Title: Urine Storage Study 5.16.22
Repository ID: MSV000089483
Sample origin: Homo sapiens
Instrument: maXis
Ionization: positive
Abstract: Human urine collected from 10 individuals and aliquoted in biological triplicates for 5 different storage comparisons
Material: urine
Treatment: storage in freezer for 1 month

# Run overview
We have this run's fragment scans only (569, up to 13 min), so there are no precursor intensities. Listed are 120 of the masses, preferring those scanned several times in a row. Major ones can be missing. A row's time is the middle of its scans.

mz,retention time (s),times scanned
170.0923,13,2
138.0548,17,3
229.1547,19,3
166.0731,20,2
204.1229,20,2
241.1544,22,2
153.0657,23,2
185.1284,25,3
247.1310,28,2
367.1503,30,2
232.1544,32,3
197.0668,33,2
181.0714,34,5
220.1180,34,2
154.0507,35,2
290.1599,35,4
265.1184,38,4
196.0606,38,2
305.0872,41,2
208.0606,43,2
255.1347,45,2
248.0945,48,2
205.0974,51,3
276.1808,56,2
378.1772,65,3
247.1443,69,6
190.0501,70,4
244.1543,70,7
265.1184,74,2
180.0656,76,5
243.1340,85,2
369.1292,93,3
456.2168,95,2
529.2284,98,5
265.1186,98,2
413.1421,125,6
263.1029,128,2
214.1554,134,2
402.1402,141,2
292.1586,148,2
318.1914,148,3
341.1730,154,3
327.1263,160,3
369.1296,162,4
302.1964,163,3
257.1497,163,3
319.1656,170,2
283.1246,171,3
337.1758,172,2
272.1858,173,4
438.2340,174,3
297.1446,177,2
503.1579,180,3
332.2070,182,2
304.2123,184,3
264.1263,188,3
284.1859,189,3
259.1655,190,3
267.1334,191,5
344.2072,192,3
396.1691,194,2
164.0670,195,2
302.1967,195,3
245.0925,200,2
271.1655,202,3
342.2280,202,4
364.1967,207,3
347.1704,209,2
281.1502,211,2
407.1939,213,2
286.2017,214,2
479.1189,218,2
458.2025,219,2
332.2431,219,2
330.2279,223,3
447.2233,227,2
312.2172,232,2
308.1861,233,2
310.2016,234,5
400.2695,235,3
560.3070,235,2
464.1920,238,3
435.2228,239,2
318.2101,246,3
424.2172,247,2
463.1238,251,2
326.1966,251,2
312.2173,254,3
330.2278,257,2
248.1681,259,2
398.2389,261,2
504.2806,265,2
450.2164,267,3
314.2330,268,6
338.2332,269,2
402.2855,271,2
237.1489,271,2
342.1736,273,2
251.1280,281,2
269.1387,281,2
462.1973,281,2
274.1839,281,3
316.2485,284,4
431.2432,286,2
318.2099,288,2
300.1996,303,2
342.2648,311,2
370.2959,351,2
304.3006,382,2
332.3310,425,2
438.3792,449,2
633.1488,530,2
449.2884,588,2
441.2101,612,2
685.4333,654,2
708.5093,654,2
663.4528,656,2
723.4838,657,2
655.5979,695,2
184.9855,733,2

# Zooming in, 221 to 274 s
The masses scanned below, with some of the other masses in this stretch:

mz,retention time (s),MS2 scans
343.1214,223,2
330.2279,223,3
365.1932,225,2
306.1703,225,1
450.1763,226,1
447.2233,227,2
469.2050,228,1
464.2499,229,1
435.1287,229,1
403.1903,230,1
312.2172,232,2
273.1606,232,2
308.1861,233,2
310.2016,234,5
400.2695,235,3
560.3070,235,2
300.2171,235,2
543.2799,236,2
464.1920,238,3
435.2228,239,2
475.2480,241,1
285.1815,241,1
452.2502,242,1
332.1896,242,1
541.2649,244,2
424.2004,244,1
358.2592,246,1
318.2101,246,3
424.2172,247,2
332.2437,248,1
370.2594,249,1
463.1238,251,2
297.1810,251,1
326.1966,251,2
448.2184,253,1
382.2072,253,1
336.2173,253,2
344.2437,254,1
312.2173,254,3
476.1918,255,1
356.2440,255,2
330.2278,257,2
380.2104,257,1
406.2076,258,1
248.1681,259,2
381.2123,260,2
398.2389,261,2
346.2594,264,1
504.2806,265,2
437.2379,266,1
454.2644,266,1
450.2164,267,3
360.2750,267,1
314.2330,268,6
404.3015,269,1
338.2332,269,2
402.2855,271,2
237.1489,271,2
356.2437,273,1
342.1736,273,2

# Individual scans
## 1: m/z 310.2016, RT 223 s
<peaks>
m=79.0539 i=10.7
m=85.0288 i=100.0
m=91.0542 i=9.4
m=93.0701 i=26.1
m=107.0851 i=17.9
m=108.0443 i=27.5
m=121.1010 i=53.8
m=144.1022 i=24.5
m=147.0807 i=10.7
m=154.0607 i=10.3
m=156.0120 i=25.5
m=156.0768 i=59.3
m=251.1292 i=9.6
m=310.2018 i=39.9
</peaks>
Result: acylcarnitine; CAR 10:3; C17H27NO4; [M+H]+.
Annotated peaks:
79.0539: C6H7+
85.0288: C4H5O2+
91.0542: C7H7+
93.0701: C7H9+
107.0851: C8H11+
108.0443: C6H6NO+
121.1010: C9H13+
144.1022: C7H14NO2+
147.0807: C10H11O+
310.2018: precursor

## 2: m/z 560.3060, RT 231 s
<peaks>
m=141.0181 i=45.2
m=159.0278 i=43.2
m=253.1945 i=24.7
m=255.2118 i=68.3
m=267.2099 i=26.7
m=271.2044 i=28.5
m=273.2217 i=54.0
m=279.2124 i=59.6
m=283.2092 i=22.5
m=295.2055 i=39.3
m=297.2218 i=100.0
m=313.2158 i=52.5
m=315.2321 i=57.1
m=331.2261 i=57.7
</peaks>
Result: Ion C27H46NO11+, likely [M+NH4]+ of C27H42O11; structure open. Class: Steroids and steroid derivatives.
Chance of each structure for C27H42O11 [M+NH4]+:
CC12CCC(O)CC1CCC1C2C(O)CC2(C)C1CCC2(O)C(=O)COC1OC(C(=O)O)C(O)C(O)C1O (28%)
CC12CCC(OC3OC(C(=O)O)C(O)C(O)C3O)CC1CCC1C2C(O)CC2(C)C1CCC2(O)C(=O)CO (7%)
Cortolone-3-glucuronide, CC12CC(OC3OC(C(=O)O)C(O)C(O)C3O)CCC1CCC1C2C(=O)CC2(C)C1CCC2(O)C(O)CO (6%)
CC12CC(=O)C(OC3OC(C(=O)O)C(O)C(O)C3O)CC1CCC1C2C(O)CC2(C)C1CCC2(O)CCO (4%)
other (55%)
Annotated peaks:
141.0181: C6H5O4+
253.1945: C19H25+
267.2099: C20H27+
273.2217: C19H29O+
295.2055: C21H27O+
297.2218: C21H29O+
315.2321: C21H31O2+
331.2261: C21H31O3+

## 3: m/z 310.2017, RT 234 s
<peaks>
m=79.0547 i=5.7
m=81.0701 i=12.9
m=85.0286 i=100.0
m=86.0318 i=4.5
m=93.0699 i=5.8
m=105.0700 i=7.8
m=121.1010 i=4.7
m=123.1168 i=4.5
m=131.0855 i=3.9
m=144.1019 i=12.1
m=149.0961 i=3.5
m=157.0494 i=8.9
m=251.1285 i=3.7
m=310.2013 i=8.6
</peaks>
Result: CAR 10:3, C17H27NO4, [M+H]+; acylcarnitine by its class-specific fragments. Double-bond position and branching are not determined.
Annotated peaks:
79.0547: C6H7+
81.0701: C6H9+
85.0286: C4H5O2+
93.0699: C7H9+
105.0700: C8H9+
121.1010: C9H13+
123.1168: C9H15+
144.1019: C7H14NO2+
157.0494: C7H9O4+
310.2013: precursor

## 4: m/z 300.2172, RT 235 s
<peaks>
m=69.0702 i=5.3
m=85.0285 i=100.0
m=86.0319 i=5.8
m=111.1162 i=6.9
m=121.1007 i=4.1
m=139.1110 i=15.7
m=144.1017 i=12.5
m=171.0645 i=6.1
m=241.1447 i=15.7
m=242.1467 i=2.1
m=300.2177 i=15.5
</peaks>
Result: acylcarnitine; CAR 9:1; C16H29NO4; [M+H]+. Double-bond position and branching are not determined.
Annotated peaks:
69.0702: C5H9+
85.0285: C4H5O2+
111.1162: C8H15+
121.1007: C9H13+
139.1110: C9H15O+
144.1017: C7H14NO2+
171.0645: C8H11O4+
300.2177: precursor

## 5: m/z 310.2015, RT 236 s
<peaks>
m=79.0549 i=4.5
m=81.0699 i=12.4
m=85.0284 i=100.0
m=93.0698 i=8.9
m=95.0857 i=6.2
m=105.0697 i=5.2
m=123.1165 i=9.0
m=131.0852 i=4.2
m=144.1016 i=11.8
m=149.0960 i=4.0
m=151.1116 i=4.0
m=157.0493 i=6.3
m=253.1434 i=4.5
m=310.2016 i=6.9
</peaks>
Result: CAR 10:3, C17H27NO4, [M+H]+; acylcarnitine by its class-specific fragments.
Annotated peaks:
79.0549: C6H7+
81.0699: C6H9+
85.0284: C4H5O2+
93.0698: C7H9+
95.0857: C7H11+
105.0697: C8H9+
123.1165: C9H15+
131.0852: C10H11+
144.1016: C7H14NO2+
149.0960: C10H13O+
151.1116: C10H15O+
157.0493: C7H9O4+
253.1434: C14H21O4+ loss of C3H7N
310.2016: precursor

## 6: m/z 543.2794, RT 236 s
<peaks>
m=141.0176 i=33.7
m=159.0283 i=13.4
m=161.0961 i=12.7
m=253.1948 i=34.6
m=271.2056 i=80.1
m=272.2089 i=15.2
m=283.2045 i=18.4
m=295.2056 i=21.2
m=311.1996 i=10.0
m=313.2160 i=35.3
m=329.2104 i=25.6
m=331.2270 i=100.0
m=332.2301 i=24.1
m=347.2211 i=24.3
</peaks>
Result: Elutes with scan 2, and the two masses fit one molecule, C27H42O11, as [M+NH4]+ there and [M+H]+ here. The ion is then C27H43O11+.
Chance of each structure for C27H42O11 [M+H]+:
CC12CCC(OC3OC(C(=O)O)C(O)C(O)C3O)CC1CCC1C2C(=O)CC2(C)C1CCC2(O)C(O)CO (23%)
Cortolone-3-glucuronide, CC12CC(OC3OC(C(=O)O)C(O)C(O)C3O)CCC1CCC1C2C(=O)CC2(C)C1CCC2(O)C(O)CO (13%)
CC12CCC(O)CC1CCC1C2C(O)CC2(C)C1CCC2(O)C(=O)COC1OC(C(=O)O)C(O)C(O)C1O (5%)
other (59%)
Annotated peaks:
141.0176: C6H5O4+
159.0283: C6H7O5+
161.0961: C11H13O+
253.1948: C19H25+
271.2056: C19H27O+
295.2056: C21H27O+
313.2160: C21H29O2+
329.2104: C21H29O3+
331.2270: C21H31O3+
347.2211: C21H31O4+

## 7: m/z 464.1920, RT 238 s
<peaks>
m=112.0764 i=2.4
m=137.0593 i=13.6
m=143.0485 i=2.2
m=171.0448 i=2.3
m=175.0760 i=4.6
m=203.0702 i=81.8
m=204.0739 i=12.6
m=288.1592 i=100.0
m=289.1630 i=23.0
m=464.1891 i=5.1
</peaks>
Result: Ion C23H30NO9+, likely [M+H]+ of C23H29NO9; structure open. Class: Organooxygen compounds.
Chance of each structure for C23H29NO9 [M+H]+:
COc1cc(C=CC=CC(=O)N2CCCCC2)ccc1OC1OC(C(=O)O)C(O)C(O)C1O (in silico) (21%)
COc1ccc(C=CC=CC(=O)N2CCCCC2)cc1OC1OC(C(=O)O)C(O)C(O)C1O (in silico) (3%)
other (76%)
Annotated peaks:
137.0593: C8H9O2+
175.0760: C11H11O2+
203.0702: C12H11O3+
288.1592: C17H22NO3+
464.1891: precursor

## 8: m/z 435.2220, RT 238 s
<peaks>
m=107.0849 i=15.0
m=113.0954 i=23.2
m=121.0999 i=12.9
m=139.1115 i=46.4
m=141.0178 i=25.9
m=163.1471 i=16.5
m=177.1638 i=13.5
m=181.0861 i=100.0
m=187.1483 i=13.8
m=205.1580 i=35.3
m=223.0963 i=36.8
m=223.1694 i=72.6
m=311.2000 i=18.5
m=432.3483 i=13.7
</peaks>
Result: Ion C20H35O10+, likely [M+H]+ of C20H34O10; structure open.
Annotated peaks:
107.0849: C8H11+
113.0954: C7H13O+
139.1115: C9H15O+
141.0178: C6H5O4+
177.1638: C13H21+
181.0861: C10H13O3+
187.1483: C14H19+
205.1580: C14H21O+
223.0963: C12H15O4+
223.1694: C14H23O2+

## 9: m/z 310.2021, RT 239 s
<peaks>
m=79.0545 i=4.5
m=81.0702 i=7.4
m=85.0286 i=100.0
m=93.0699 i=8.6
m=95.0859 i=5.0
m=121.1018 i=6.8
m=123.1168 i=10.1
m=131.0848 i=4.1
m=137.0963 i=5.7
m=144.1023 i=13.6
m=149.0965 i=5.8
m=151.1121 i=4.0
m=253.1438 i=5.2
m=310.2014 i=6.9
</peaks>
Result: [M+H]+ of CAR 10:3, C17H27NO4 (rule-based lipid annotation).
Annotated peaks:
79.0545: C6H7+
81.0702: C6H9+
85.0286: C4H5O2+
93.0699: C7H9+
95.0859: C7H11+
121.1018: C9H13+
123.1168: C9H15+
131.0848: C10H11+
137.0963: C9H13O+
144.1023: C7H14NO2+
149.0965: C10H13O+
253.1438: C14H21O4+ loss of C3H7N
310.2014: precursor

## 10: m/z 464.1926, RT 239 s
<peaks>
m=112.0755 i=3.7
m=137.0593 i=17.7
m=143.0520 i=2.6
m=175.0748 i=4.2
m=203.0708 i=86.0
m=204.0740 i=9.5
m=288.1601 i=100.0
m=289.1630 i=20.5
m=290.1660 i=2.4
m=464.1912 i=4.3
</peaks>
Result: Ion C23H30NO9+, likely [M+H]+ of C23H29NO9; structure open. Class: Organooxygen compounds.
Chance of each structure for C23H29NO9 [M+H]+:
COc1cc(C=CC=CC(=O)N2CCCCC2)ccc1OC1OC(C(=O)O)C(O)C(O)C1O (in silico) (21%)
COc1ccc(C=CC=CC(=O)N2CCCCC2)cc1OC1OC(C(=O)O)C(O)C(O)C1O (in silico) (3%)
other (76%)
Annotated peaks:
137.0593: C8H9O2+
175.0748: C11H11O2+
203.0708: C12H11O3+
288.1601: C17H22NO3+
464.1912: precursor

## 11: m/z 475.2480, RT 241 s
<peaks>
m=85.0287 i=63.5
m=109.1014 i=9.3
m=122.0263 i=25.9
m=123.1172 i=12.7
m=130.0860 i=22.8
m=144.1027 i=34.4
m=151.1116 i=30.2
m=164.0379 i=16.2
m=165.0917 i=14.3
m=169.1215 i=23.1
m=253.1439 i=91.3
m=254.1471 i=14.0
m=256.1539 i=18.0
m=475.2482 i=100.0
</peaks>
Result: Ion C22H39N2O7S+, likely [M+H]+ of C22H38N2O7S; structure open.
Chance of each structure for C22H38N2O7S [M+H]+:
CCCCCC=CC(CC(=O)OC(CC(=O)[O-])C[N+](C)(C)C)SCC(NC(C)=O)C(=O)O (in silico) (17%)
other (83%)
Annotated peaks:
85.0287: C4H5O2+
109.1014: C8H13+
122.0263: C3H8NO2S+
123.1172: C9H15+
130.0860: C6H12NO2+
144.1027: C7H14NO2+
151.1116: C10H15O+
164.0379: C5H10NO3S+
165.0917: C10H13O2+
169.1215: C10H17O2+
253.1439: C14H21O4+
256.1539: C13H22NO4+
475.2482: precursor

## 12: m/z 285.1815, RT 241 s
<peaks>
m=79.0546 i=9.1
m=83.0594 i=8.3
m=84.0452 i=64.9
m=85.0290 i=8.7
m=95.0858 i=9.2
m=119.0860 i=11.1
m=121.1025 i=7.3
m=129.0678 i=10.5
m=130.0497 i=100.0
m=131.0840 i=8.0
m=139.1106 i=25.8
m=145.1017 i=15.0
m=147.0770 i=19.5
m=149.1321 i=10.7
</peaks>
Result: Composition C14H25N2O4+; not identified further. Class: Carboxylic acids and derivatives. A better scan would help confirm this.
Annotated peaks:
79.0546: C6H7+
83.0594: C4H7N2+
84.0452: C4H6NO+
85.0290: C4H5O2+
95.0858: C7H11+
119.0860: C9H11+
130.0497: C5H8NO3+
145.1017: C11H13+
147.0770: C5H11N2O3+
149.1321: C11H17+

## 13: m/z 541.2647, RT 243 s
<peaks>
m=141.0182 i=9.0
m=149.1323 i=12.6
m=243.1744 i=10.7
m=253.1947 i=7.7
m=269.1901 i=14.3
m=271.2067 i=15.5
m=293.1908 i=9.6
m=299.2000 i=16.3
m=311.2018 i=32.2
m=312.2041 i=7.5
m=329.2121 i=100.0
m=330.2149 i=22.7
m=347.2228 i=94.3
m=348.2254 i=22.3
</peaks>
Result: Tentatively CC12CCC(OC3OC(C(=O)O)C(O)C(O)C3O)CC1CCC1C2C(=O)CC2(C)C1CCC2(O)C(=O)CO or a related isomer (C27H40O11, [M+H]+). Class: Steroids and steroid derivatives.
Chance of each structure for C27H40O11 [M+H]+:
CC12CCC(OC3OC(C(=O)O)C(O)C(O)C3O)CC1CCC1C2C(=O)CC2(C)C1CCC2(O)C(=O)CO (33%)
CC12CCC(O)CC1CCC1C2C(=O)CC2(C)C1CCC2(O)C(=O)COC1OC(C(=O)O)C(O)C(O)C1O (23%)
other (44%)
Annotated peaks:
141.0182: C6H5O4+
149.1323: C11H17+
243.1744: C17H23O+
253.1947: C19H25+
269.1901: C19H25O+
293.1908: C21H25O+
299.2000: C20H27O2+
329.2121: C21H29O3+
347.2228: C21H31O4+

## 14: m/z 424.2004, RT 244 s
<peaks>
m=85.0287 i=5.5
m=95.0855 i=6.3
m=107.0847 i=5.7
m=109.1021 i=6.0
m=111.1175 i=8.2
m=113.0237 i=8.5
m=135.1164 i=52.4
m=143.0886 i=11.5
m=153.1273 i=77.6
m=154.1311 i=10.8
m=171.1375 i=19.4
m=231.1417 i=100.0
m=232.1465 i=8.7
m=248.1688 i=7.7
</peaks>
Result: Tentative formulas, best first: C18H34NO8S+, score 0.47. Fragments with one fitting formula: 153.1273 C10H17O+, 135.1164 C10H15+, 113.0237 C5H5O3+, 95.0855 C7H11+, 85.0287 C4H5O2+.

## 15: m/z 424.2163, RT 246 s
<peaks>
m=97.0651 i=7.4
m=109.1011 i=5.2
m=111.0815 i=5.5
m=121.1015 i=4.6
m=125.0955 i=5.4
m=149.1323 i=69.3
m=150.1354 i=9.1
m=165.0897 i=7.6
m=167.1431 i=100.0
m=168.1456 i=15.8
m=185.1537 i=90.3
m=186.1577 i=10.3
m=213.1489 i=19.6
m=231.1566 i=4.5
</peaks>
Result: Ion C18H34NO10+, likely [M+NH4]+ of C18H30O10; structure open.
Annotated peaks:
97.0651: C6H9O+
109.1011: C8H13+
121.1015: C9H13+
125.0955: C8H13O+
149.1323: C11H17+
167.1431: C11H19O+
185.1537: C11H21O2+
213.1489: C12H21O3+

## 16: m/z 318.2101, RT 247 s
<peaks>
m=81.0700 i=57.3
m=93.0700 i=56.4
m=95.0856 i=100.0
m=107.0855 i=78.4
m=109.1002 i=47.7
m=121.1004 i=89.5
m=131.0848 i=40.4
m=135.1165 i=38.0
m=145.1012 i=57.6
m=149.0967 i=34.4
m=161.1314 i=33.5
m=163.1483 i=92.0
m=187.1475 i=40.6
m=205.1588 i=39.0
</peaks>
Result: Tentative composition C16H32NO3S+.
Annotated peaks:
81.0700: C6H9+
93.0700: C7H9+
95.0856: C7H11+
107.0855: C8H11+
121.1004: C9H13+
131.0848: C10H11+
135.1165: C10H15+
145.1012: C11H13+
149.0967: C10H13O+
163.1483: C12H19+
187.1475: C14H19+
205.1588: C14H21O+

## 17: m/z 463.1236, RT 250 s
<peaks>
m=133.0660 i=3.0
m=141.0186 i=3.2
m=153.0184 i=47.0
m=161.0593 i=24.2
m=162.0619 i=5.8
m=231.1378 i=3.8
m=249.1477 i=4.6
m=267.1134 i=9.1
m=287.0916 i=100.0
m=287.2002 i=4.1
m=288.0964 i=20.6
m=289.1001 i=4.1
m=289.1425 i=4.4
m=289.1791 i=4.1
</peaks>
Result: Composition C22H23O11+; not identified further.
Annotated peaks:
153.0184: C7H5O4+
161.0593: C10H9O2+
287.0916: C16H15O5+

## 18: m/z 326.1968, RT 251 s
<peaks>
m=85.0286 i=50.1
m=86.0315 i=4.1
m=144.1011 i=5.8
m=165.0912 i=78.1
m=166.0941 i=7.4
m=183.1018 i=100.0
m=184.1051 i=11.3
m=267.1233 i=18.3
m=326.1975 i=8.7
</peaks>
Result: Fragments are those of a acylcarnitine. Mass fits CAR 10:3;O, C17H27NO5, as [M+H]+.
Annotated peaks:
85.0286: C4H5O2+
144.1011: C7H14NO2+
165.0912: C10H13O2+
183.1018: C10H15O3+
267.1233: C14H19O5+ loss of C3H9N
326.1975: precursor

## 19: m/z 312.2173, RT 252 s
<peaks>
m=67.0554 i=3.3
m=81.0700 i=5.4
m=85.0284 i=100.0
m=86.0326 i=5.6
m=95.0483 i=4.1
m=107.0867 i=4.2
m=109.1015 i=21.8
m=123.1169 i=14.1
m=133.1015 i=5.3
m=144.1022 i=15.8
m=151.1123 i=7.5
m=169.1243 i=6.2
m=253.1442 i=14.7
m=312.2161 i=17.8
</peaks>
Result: Level 3: CAR 10:2 | C17H29NO4 | [M+H]+.
Annotated peaks:
81.0700: C6H9+
85.0284: C4H5O2+
95.0483: C6H7O+
109.1015: C8H13+
123.1169: C9H15+
133.1015: C10H13+
144.1022: C7H14NO2+
151.1123: C10H15O+
253.1442: C14H21O4+ loss of C3H9N
312.2161: precursor

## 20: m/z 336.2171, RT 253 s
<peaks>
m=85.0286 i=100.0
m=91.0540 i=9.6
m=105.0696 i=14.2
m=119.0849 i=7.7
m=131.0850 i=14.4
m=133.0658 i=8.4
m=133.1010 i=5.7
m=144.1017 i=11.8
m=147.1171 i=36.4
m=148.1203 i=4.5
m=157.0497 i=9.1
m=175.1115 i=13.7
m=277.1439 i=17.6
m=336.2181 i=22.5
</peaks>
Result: Ion C19H30NO4+, likely [M+H]+ of C19H29NO4; structure open. Class: Fatty Acyls.
Annotated peaks:
85.0286: C4H5O2+
91.0540: C7H7+
105.0696: C8H9+
119.0849: C9H11+
131.0850: C10H11+
133.0658: C9H9O+
133.1010: C10H13+
144.1017: C7H14NO2+
147.1171: C11H15+
157.0497: C7H9O4+
175.1115: C12H15O+
277.1439: C16H21O4+ loss of C3H9N
336.2181: precursor

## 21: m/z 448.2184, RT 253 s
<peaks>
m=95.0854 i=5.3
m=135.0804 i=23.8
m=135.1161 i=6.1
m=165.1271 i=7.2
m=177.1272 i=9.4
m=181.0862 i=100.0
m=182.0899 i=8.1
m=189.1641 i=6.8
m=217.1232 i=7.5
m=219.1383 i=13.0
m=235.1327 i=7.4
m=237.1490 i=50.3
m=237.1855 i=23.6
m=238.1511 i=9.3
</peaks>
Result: Tentative composition C20H34NO10+.
Annotated peaks:
95.0854: C7H11+
135.0804: C9H11O+
135.1161: C10H15+
165.1271: C11H17O+
177.1272: C12H17O+
181.0862: C10H13O3+
189.1641: C14H21+
217.1232: C14H17O2+
219.1383: C14H19O2+
235.1327: C14H19O3+
237.1490: C14H21O3+
237.1855: C15H25O2+

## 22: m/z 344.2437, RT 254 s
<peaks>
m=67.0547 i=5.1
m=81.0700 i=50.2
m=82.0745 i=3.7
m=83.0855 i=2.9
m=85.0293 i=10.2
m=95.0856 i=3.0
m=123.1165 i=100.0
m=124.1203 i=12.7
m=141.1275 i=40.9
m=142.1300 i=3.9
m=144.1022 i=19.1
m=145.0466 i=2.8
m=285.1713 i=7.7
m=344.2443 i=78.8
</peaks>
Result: Ion C18H34NO5+, likely [M+H]+ of C18H33NO5; structure open.
Annotated peaks:
67.0547: C5H7+
81.0700: C6H9+
85.0293: C4H5O2+
123.1165: C9H15+
141.1275: C9H17O+
144.1022: C7H14NO2+
344.2443: precursor

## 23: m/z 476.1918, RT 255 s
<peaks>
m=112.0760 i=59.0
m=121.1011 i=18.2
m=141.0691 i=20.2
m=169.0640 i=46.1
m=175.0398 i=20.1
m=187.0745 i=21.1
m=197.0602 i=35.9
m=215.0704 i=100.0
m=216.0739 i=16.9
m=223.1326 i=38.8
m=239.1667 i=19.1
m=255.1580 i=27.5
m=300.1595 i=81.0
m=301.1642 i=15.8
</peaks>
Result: Tentative composition C24H30NO9+.
Annotated peaks:
112.0760: C6H10NO+
121.1011: C9H13+
141.0691: C11H9+
169.0640: C12H9O+
175.0398: C10H7O3+
187.0745: C12H11O2+
197.0602: C13H9O2+
215.0704: C13H11O3+
223.1326: C13H19O3+
239.1667: C17H21N+•
300.1595: C18H22NO3+

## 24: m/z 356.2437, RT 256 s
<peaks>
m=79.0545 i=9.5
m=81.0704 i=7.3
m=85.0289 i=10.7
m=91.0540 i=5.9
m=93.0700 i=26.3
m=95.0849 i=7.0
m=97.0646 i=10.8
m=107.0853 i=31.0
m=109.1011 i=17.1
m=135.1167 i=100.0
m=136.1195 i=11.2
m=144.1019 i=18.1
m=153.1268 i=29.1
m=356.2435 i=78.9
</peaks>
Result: Ion C19H34NO5+, likely [M+H]+ of C19H33NO5; structure open.
Annotated peaks:
79.0545: C6H7+
81.0704: C6H9+
85.0289: C4H5O2+
91.0540: C7H7+
93.0700: C7H9+
95.0849: C7H11+
97.0646: C6H9O+
107.0853: C8H11+
109.1011: C8H13+
135.1167: C10H15+
144.1019: C7H14NO2+
153.1268: C10H17O+
356.2435: precursor

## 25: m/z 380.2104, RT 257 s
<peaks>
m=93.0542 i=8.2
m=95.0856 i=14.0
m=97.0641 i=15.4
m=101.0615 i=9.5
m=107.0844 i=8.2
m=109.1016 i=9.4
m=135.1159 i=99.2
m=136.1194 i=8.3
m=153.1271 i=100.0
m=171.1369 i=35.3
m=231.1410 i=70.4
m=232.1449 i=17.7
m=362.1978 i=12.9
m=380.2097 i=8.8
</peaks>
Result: Tentative composition C17H34NO6S+.
Annotated peaks:
93.0542: C3H9O3+
95.0856: C7H11+
97.0641: C6H9O+
109.1016: C8H13+
135.1159: C10H15+
153.1271: C10H17O+
231.1410: C12H23O2S+
380.2097: precursor

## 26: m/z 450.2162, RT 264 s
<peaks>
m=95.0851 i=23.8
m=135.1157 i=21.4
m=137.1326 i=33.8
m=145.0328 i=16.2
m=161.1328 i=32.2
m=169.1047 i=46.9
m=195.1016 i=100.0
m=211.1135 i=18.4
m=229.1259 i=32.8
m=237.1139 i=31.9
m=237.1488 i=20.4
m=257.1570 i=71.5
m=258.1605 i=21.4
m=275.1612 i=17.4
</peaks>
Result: Fragments with one fitting formula: 161.1328 C12H17+, 137.1326 C10H17+, 95.0851 C7H11+.

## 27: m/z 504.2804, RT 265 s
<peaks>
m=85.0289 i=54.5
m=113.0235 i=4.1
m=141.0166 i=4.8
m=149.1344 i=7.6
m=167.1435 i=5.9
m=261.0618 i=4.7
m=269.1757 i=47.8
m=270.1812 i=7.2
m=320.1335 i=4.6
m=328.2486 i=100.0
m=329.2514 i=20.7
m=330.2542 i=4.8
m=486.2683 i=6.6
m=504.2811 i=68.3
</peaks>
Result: Mass differences fit C6H8O6 to 328.2486. Fragments with one fitting formula: 167.1435 C11H19O+, 85.0289 C4H5O2+.

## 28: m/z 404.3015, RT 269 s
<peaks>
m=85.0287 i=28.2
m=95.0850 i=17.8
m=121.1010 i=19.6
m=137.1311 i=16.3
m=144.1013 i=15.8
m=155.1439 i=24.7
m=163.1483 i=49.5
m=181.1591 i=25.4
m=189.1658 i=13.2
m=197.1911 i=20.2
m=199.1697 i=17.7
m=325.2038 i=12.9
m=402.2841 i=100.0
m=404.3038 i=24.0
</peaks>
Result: Tentative composition C21H42NO6+.
Annotated peaks:
85.0287: C4H5O2+
95.0850: C7H11+
121.1010: C9H13+
144.1013: C7H14NO2+
155.1439: C10H19O+
163.1483: C12H19+
181.1591: C12H21O+
199.1697: C12H23O2+
404.3038: precursor

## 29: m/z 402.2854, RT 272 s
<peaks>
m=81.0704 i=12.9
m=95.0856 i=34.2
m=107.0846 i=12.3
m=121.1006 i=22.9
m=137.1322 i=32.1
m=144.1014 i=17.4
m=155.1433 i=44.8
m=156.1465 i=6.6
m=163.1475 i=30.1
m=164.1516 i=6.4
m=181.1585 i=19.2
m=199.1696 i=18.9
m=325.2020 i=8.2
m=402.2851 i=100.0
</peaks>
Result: Ion C21H40NO6+, likely [M+H]+ of C21H39NO6; structure open.
Annotated peaks:
81.0704: C6H9+
95.0856: C7H11+
107.0846: C8H11+
121.1006: C9H13+
137.1322: C10H17+
144.1014: C7H14NO2+
155.1433: C10H19O+
163.1475: C12H19+
181.1585: C12H21O+
199.1696: C12H23O2+
325.2020: C18H29O5+
402.2851: precursor

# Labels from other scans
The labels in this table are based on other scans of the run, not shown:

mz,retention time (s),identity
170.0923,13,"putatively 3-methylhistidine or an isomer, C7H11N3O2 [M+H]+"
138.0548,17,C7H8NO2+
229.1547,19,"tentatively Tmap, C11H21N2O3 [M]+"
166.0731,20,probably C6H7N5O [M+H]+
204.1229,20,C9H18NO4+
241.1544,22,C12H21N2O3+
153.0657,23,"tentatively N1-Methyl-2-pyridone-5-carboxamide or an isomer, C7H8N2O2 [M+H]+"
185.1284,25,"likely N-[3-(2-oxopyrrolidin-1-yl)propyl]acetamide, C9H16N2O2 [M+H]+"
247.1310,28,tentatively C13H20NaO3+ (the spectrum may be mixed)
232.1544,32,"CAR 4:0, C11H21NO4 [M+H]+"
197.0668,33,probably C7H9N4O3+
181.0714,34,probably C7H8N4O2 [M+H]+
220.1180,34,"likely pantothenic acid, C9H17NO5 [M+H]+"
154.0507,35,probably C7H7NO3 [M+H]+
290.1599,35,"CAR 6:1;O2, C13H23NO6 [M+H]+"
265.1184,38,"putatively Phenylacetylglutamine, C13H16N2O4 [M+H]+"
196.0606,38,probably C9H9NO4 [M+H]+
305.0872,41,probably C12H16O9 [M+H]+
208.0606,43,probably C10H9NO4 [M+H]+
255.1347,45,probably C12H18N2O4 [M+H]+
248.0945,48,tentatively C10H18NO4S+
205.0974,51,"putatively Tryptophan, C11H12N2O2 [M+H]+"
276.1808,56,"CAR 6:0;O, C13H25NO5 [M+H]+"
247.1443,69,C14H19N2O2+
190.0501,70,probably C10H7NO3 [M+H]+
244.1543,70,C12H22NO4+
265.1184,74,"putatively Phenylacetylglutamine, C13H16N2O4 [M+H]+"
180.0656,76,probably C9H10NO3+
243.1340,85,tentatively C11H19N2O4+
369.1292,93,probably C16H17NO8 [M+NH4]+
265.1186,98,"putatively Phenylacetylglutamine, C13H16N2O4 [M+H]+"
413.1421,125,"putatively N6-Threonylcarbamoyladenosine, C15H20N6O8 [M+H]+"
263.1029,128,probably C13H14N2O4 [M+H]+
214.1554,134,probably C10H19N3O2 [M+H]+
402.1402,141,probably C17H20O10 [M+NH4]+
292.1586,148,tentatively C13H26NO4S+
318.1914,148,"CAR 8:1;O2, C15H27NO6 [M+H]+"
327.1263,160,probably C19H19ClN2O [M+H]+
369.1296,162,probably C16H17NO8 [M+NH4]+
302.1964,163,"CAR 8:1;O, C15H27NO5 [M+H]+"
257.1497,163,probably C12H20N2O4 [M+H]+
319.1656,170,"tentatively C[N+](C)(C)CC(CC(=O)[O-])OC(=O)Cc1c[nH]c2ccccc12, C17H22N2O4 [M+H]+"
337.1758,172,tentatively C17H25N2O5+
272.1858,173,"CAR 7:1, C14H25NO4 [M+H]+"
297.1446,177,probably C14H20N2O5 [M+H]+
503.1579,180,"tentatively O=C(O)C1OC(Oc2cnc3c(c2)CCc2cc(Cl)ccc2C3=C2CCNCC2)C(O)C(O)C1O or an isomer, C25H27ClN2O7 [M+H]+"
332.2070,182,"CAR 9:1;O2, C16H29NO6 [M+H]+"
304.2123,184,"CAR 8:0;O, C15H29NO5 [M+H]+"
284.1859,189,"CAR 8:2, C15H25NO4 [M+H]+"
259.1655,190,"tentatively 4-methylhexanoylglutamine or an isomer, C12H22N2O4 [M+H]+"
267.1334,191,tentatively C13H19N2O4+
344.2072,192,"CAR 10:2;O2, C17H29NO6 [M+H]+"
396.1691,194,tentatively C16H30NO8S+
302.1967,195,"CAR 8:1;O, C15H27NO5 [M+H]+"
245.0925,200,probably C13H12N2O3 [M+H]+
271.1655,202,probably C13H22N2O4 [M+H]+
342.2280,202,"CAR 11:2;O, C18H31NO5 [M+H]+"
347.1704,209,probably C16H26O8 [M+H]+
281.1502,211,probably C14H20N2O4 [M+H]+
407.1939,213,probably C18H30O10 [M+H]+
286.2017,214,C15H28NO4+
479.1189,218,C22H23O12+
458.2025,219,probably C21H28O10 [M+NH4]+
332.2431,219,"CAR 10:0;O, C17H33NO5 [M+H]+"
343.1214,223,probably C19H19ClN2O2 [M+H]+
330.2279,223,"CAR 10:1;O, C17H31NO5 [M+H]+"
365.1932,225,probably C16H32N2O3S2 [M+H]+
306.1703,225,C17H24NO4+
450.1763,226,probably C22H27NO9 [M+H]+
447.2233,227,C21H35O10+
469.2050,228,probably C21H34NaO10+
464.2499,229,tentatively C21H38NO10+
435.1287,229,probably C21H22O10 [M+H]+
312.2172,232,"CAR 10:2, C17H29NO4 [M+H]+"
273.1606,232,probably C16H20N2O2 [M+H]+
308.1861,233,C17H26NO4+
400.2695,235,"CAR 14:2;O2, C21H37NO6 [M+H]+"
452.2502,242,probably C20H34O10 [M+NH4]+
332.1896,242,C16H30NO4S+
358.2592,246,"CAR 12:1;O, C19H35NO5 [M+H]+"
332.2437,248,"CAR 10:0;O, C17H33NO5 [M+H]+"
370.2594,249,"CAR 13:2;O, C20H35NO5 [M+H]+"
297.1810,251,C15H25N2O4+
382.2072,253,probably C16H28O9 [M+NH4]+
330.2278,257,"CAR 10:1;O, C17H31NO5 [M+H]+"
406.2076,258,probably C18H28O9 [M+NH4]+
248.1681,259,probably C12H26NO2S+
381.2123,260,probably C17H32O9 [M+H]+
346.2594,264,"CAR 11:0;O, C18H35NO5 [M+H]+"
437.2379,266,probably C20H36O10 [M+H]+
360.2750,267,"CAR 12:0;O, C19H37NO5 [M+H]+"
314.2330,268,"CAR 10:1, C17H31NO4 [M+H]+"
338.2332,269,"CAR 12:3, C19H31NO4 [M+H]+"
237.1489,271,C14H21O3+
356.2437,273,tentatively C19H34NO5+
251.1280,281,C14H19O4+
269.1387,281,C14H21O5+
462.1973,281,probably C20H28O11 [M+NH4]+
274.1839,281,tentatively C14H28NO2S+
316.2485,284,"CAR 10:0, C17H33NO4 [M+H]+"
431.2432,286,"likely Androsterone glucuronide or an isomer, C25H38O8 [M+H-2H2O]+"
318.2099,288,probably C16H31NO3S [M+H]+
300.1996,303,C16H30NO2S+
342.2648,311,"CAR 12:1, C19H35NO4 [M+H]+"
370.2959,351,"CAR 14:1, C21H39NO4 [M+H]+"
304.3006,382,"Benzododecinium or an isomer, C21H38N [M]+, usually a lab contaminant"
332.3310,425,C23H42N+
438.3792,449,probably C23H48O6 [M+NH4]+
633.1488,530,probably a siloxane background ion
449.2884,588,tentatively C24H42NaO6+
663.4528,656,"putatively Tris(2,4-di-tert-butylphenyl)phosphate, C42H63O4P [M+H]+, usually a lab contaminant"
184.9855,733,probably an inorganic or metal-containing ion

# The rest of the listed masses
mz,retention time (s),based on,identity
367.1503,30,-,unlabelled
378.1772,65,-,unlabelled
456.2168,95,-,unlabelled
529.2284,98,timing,probably [2M+H]+ of the molecule that gives 265.1186 (putatively Phenylacetylglutamine)
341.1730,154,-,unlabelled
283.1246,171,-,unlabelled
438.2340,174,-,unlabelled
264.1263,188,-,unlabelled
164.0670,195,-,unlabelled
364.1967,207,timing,probably [M+NH4]+ of the molecule that gives 347.1704 (C16H26O8)
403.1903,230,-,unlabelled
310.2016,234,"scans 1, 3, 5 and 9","CAR 10:3, C17H27NO4 [M+H]+"
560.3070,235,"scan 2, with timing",probably [M+NH4]+ of the molecule that gives 543.2799 (C27H42O11)
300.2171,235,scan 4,"CAR 9:1, C16H29NO4 [M+H]+"
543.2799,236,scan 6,probably C27H42O11 [M+H]+
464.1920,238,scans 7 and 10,probably C23H29NO9 [M+H]+
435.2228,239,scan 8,probably C20H34O10 [M+H]+
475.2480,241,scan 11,probably C22H38N2O7S [M+H]+
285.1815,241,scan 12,probably C14H25N2O4+
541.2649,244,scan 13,"tentatively CC12CCC(OC3OC(C(=O)O)C(O)C(O)C3O)CC1CCC1C2C(=O)CC2(C)C1CCC2(O)C(=O)CO or an isomer, C27H40O11 [M+H]+"
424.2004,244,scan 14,unlabelled
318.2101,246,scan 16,tentatively C16H32NO3S+
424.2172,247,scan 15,probably C18H30O10 [M+NH4]+
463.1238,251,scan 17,C22H23O11+
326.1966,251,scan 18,"CAR 10:3;O, C17H27NO5 [M+H]+"
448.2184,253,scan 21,tentatively C20H34NO10+
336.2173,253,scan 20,probably C19H29NO4 [M+H]+
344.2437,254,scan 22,probably C18H33NO5 [M+H]+
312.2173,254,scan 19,"CAR 10:2, C17H29NO4 [M+H]+"
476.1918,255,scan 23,tentatively C24H30NO9+
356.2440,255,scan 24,probably C19H33NO5 [M+H]+
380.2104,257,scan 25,tentatively C17H34NO6S+
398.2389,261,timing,probably [M+NH4]+ of the molecule that gives 381.2123 (C17H32O9)
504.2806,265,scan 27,unlabelled
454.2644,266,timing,probably [M+NH4]+ of the molecule that gives 437.2379 (C20H36O10)
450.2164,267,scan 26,unlabelled
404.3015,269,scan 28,tentatively C21H42NO6+
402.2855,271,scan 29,probably C21H39NO6 [M+H]+
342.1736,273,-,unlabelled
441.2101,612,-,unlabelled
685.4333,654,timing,"probably [M+Na]+ of the molecule that gives 663.4528 (putatively Tris(2,4-di-tert-butylphenyl)phosphate), usually a lab contaminant"
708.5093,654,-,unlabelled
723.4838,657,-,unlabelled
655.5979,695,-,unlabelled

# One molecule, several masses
- At 98 s, 2 masses probably come from one molecule, putatively Phenylacetylglutamine (C13H16N2O4): 265.1186 [M+H]+ and 529.2284 [2M+H]+.
- At 209 s, 2 masses probably come from one molecule, C16H26O8: 347.1704 [M+H]+ and 364.1967 [M+NH4]+.
- At 236 s, 2 masses probably come from one molecule, C27H42O11: 543.2799 [M+H]+ and 560.3070 [M+NH4]+.
- At 260 s, 2 masses probably come from one molecule, C17H32O9: 381.2123 [M+H]+ and 398.2389 [M+NH4]+.
- At 266 s, 2 masses probably come from one molecule, C20H36O10: 437.2379 [M+H]+ and 454.2644 [M+NH4]+.
- At 656 s, 2 masses probably come from one molecule, putatively Tris(2,4-di-tert-butylphenyl)phosphate (C42H63O4P), usually a lab contaminant: 663.4528 [M+H]+ and 685.4333 [M+Na]+.